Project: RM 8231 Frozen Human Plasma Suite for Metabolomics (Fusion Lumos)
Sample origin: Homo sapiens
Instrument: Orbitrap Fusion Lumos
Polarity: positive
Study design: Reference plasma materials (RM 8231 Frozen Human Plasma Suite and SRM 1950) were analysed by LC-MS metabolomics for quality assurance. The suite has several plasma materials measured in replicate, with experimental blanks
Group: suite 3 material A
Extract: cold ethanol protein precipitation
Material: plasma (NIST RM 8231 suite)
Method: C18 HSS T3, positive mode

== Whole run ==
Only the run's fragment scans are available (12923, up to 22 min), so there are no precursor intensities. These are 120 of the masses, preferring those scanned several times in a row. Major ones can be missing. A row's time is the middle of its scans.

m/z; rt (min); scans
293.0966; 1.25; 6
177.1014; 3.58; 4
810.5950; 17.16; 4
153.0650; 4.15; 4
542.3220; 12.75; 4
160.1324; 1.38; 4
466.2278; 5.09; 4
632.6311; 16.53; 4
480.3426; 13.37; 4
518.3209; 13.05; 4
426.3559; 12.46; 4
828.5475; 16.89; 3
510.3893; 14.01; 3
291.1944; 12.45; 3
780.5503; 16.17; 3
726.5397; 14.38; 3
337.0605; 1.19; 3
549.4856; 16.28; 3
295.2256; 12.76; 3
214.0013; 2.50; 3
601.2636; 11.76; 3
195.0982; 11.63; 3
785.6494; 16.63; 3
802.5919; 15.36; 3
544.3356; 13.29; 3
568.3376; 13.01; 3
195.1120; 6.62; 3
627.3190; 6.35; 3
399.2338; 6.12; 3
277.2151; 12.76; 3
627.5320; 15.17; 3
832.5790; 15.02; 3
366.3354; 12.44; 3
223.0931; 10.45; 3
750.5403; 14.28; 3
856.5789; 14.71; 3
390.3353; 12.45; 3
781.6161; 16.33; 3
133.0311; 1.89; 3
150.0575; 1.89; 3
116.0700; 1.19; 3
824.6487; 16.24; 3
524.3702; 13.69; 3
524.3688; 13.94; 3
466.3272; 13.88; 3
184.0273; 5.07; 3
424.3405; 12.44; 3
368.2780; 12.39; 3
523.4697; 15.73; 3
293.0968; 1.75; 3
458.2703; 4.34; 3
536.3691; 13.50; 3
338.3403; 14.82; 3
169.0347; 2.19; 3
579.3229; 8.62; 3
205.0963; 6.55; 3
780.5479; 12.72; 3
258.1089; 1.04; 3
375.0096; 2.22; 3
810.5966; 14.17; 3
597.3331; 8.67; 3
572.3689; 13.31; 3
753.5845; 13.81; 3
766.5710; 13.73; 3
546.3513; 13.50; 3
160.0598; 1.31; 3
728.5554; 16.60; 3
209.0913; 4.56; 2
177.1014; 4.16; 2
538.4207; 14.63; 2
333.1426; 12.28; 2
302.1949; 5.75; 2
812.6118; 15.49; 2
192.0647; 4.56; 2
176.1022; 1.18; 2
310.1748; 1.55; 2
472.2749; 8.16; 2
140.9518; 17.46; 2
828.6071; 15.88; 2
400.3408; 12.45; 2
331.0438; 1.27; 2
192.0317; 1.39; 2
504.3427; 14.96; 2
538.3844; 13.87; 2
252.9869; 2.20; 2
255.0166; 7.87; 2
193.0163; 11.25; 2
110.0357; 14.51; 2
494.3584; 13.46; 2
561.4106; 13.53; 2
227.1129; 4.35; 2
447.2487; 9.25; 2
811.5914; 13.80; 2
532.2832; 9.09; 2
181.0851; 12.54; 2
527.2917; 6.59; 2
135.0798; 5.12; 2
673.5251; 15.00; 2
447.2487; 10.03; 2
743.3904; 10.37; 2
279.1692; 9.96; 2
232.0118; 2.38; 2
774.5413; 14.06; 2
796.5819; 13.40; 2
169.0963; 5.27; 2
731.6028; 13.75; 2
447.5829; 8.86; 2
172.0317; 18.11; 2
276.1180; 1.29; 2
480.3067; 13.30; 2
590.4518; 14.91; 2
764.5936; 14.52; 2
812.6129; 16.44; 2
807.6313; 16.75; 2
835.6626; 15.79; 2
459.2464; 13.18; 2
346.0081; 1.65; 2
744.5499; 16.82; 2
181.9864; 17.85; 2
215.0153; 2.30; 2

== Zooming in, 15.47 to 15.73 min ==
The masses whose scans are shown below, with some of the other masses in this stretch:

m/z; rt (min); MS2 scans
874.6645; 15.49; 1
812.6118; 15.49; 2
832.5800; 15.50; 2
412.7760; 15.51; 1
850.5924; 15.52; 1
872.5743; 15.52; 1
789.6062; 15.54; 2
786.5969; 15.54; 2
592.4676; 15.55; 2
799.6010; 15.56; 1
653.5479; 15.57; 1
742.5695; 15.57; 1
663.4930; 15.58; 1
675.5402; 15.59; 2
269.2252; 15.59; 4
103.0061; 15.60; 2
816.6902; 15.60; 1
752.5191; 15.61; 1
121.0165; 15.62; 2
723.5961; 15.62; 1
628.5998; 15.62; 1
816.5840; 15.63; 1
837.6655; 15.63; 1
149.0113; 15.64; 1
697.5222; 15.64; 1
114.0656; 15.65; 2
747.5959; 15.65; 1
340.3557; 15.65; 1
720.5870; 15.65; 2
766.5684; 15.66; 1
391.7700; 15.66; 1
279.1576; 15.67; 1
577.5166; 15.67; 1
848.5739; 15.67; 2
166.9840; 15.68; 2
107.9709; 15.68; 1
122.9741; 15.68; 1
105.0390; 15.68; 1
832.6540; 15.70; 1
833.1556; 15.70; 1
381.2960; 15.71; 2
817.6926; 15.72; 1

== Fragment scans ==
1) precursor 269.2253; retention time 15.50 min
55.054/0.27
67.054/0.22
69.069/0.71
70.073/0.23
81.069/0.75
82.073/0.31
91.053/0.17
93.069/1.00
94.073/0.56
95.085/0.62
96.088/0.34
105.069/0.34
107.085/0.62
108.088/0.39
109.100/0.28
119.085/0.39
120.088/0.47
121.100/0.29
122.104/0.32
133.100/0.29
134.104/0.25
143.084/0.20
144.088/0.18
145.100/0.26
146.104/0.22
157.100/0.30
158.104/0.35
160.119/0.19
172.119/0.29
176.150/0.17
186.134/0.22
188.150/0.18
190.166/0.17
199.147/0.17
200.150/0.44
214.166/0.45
Ion formula probably C20H29+. Estimated probability 0.59.
Peak formulas, by exact mass:
- 55.054: C4H7+
- 67.054: C5H7+
- 69.069: C5H9+
- 81.069: C6H9+ loss of C14H20
- 91.053: C7H7+ loss of C13H22
- 93.069: C7H9+ loss of C13H20
- 95.085: C7H11+ loss of C13H18
- 105.069: C8H9+ loss of C12H20
- 107.085: C8H11+ loss of C12H18
- 109.100: C8H13+ loss of C12H16
- 119.085: C9H11+ loss of C11H18
- 121.100: C9H13+ loss of C11H16
- 133.100: C10H13+ loss of C10H16
- 143.084: C11H11+ loss of C9H18
- 145.100: C11H13+ loss of C9H16
- 157.100: C12H13+ loss of C8H16
- 199.147: C15H19+ loss of C5H10

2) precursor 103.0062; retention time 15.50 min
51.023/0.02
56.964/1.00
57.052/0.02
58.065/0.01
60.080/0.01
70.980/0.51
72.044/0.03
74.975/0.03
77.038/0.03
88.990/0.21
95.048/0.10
Reads as calcium adduct ion (CaC2H7O2+). Estimated probability 0.87.

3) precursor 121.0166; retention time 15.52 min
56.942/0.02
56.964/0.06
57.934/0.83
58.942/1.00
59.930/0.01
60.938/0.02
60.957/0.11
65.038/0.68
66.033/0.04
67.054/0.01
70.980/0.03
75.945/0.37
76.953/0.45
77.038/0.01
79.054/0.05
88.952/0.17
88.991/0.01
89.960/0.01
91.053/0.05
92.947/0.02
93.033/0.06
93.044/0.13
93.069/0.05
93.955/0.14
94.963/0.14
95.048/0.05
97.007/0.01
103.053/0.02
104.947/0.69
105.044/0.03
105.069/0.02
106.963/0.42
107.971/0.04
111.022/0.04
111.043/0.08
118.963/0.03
Likely inorganic or metal-containing ion. Estimated probability 0.80.

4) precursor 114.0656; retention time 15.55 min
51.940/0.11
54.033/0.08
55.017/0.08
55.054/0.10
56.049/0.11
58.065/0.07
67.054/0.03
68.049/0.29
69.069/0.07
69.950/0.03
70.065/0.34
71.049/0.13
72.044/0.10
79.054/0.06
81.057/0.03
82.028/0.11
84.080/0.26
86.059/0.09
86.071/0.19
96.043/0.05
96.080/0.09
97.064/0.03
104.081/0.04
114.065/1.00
Likely formula C4H7N3O ([M+H]+, ion C4H8N3O+).

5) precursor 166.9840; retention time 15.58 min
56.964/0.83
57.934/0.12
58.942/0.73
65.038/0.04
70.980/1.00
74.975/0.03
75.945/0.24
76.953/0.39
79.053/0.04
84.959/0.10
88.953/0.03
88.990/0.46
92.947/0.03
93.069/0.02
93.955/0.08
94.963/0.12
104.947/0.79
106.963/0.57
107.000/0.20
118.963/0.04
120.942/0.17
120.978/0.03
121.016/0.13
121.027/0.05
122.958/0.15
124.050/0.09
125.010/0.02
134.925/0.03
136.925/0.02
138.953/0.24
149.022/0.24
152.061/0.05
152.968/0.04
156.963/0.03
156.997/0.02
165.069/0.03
Likely inorganic or metal-containing ion. Estimated probability 0.80.

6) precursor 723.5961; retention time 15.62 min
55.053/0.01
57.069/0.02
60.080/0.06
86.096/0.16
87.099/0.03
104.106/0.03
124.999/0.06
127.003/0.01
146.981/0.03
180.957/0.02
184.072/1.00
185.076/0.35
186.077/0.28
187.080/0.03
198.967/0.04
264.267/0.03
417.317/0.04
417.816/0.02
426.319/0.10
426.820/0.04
Fragments with one fitting formula: 86.096 C5H12N+, 60.080 C3H10N+.

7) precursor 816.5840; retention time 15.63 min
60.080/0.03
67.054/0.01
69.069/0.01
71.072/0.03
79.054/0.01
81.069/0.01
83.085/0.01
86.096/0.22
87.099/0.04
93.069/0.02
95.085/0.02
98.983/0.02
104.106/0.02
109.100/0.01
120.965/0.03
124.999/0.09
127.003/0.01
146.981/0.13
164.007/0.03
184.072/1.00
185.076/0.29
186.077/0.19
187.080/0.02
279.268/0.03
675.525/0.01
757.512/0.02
Ion formula probably C46H84NNaO7P+. Estimated probability 0.57. Class: Glycerophospholipids.
Peak formulas, by exact mass:
- 86.096: C5H12N+
- 146.981: C2H5NaO4P+

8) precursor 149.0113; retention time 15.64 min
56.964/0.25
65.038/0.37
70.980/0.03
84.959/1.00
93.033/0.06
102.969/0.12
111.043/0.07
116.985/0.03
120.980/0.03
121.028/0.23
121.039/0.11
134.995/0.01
Reads as calcium adduct ion (CaC3H9O4+). This scan alone may not settle the call. Estimated probability 0.94.

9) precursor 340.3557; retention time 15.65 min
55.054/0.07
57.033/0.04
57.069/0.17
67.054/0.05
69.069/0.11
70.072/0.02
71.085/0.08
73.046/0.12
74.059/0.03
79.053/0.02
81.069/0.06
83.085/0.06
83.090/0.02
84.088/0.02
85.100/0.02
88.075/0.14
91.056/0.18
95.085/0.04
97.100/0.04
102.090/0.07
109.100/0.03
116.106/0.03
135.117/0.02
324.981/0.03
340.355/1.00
Composition C22H46NO+; not identified further. Estimated probability 1.00. Class: Fatty Acyls.
Peak formulas, by exact mass:
- 55.054: C4H7+
- 57.033: C3H5O+
- 57.069: C4H9+
- 67.054: C5H7+
- 69.069: C5H9+
- 71.085: C5H11+
- 74.059: C3H8NO+
- 79.053: C6H7+
- 81.069: C6H9+
- 83.085: C6H11+
- 85.100: C6H13+
- 88.075: C4H10NO+
- 95.085: C7H11+
- 97.100: C7H13+
- 102.090: C5H12NO+
- 109.100: C8H13+
- 116.106: C6H14NO+
- 135.117: C10H15+
- 340.355: precursor

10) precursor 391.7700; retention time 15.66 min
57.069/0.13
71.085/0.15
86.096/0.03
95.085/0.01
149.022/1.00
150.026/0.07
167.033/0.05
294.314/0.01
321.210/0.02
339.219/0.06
Fragments with one fitting formula: 71.085 C5H11+, 57.069 C4H9+.

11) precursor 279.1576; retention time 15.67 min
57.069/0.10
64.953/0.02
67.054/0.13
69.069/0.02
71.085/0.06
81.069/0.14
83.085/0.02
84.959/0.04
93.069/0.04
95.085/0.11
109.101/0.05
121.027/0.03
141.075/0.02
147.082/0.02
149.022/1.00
Likely formula C16H22O4 ([M+H]+, ion C16H23O4+). Estimated probability 0.97. Class: Benzene and substituted derivatives.
Peak formulas, by exact mass:
- 57.069: C4H9+
- 67.054: C5H7+
- 71.085: C5H11+
- 81.069: C6H9+ loss of C10H14O4
- 95.085: C7H11+ loss of C9H12O4
- 109.101: C8H13+ loss of C8H10O4
- 149.022: C8H5O3+ loss of C8H18O

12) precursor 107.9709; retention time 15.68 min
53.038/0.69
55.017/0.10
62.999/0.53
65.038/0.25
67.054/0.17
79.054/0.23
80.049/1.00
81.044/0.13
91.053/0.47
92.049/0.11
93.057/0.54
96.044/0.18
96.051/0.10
Unknown.

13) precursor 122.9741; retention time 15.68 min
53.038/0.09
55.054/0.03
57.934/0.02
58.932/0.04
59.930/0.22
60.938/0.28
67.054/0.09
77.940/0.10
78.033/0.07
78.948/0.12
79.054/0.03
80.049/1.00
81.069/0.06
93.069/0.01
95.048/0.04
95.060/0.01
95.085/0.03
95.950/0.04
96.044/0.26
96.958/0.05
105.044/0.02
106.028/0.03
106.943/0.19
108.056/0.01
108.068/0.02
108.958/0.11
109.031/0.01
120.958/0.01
Unknown.

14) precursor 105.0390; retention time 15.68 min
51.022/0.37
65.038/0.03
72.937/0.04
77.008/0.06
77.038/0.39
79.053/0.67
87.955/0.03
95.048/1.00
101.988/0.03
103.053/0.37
No confident match or formula.

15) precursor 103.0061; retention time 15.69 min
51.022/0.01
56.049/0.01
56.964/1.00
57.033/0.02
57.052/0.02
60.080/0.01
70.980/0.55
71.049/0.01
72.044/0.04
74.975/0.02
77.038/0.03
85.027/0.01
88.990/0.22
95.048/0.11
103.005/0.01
Reads as calcium adduct ion (CaC2H7O2+). Estimated probability 0.65.

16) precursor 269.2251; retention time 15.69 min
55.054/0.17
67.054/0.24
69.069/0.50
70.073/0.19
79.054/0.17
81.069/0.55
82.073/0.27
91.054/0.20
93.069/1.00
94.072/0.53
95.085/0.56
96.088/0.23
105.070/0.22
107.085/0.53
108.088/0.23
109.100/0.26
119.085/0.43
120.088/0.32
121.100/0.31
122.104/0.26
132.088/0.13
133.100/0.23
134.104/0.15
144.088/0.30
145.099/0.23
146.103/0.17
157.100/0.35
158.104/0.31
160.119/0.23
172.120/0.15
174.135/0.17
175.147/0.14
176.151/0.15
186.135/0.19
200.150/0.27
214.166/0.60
Ion formula probably C20H29+. Estimated probability 0.84.
Peak formulas, by exact mass:
- 55.054: C4H7+
- 67.054: C5H7+
- 69.069: C5H9+
- 79.054: C6H7+ loss of C14H22
- 81.069: C6H9+ loss of C14H20
- 91.054: C7H7+ loss of C13H22
- 93.069: C7H9+ loss of C13H20
- 95.085: C7H11+ loss of C13H18
- 105.070: C8H9+ loss of C12H20
- 107.085: C8H11+ loss of C12H18
- 109.100: C8H13+ loss of C12H16
- 119.085: C9H11+ loss of C11H18
- 121.100: C9H13+ loss of C11H16
- 133.100: C10H13+ loss of C10H16
- 145.099: C11H13+ loss of C9H16
- 157.100: C12H13+ loss of C8H16
- 175.147: C13H19+ loss of C7H10
Ranked candidates for C20H28 [M+H]+:
- 0.12 Anhydrovitamin A, C=CC(C)=CC=CC(C)=CC=C1C(C)=CCCC1(C)C
- 0.03 C=C1CCC2C3CCC4CCCCC4=CC3=CCC12C
- 0.85 none of these

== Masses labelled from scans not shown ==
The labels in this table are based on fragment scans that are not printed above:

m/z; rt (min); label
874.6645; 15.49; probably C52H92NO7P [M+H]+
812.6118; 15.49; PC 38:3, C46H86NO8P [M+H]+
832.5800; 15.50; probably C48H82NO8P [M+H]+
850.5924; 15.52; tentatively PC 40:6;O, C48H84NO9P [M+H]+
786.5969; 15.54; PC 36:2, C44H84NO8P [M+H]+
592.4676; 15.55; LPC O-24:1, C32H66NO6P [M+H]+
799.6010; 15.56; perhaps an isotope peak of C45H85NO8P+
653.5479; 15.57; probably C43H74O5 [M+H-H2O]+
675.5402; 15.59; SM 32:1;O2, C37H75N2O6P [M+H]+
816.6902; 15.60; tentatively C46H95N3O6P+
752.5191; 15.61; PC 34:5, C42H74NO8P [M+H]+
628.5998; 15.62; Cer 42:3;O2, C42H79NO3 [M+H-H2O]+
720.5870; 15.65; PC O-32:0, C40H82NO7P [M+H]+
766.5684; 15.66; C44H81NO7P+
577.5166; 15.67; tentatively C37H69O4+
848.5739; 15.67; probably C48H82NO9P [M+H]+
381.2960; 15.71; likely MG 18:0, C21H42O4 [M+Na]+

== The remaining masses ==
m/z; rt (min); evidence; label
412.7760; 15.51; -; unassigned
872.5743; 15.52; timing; probably [M+Na]+ of the molecule that gives 850.5924 (tentatively PC 40:6;O)
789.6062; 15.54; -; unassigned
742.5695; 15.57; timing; probably [M+Na]+ of the molecule that gives 720.5870 (PC O-32:0)
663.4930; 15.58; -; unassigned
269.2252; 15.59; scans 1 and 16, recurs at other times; tentatively C20H29+ (perhaps background, or a peak's tail)
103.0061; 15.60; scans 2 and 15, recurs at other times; probably a calcium adduct ion (perhaps background, or a peak's tail)
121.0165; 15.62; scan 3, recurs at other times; probably an inorganic or metal-containing ion (perhaps background, or a peak's tail)
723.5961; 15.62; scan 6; unassigned
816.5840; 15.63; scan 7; tentatively C46H84NNaO7P+
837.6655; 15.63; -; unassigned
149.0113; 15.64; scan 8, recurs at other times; probably a calcium adduct ion (perhaps background, or a peak's tail)
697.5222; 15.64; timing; probably [M+Na]+ of the molecule that gives 675.5402 (SM 32:1;O2)
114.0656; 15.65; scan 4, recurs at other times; probably C4H7N3O [M+H]+ (perhaps background, or a peak's tail)
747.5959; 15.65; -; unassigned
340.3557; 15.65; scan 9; C22H46NO+
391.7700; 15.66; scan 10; unassigned
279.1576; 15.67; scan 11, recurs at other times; probably C16H22O4 [M+H]+ (perhaps background, or a peak's tail)
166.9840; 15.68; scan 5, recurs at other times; probably an inorganic or metal-containing ion (perhaps background, or a peak's tail)
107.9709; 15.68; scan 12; unassigned
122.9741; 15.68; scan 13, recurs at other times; unassigned (perhaps background, or a peak's tail)
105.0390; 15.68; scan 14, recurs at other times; unassigned (perhaps background, or a peak's tail)
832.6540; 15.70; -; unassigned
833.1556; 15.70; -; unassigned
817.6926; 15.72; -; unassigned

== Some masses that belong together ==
- At 15.52 min, 2 masses probably come from one molecule, tentatively PC 40:6;O (C48H84NO9P): 850.5924 [M+H]+ and 872.5743 [M+Na]+.
- At 15.59 min, 2 masses probably come from one molecule, SM 32:1;O2 (C37H75N2O6P): 675.5402 [M+H]+ and 697.5222 [M+Na]+.
- At 15.65 min, 2 masses probably come from one molecule, PC O-32:0 (C40H82NO7P): 720.5870 [M+H]+ and 742.5695 [M+Na]+.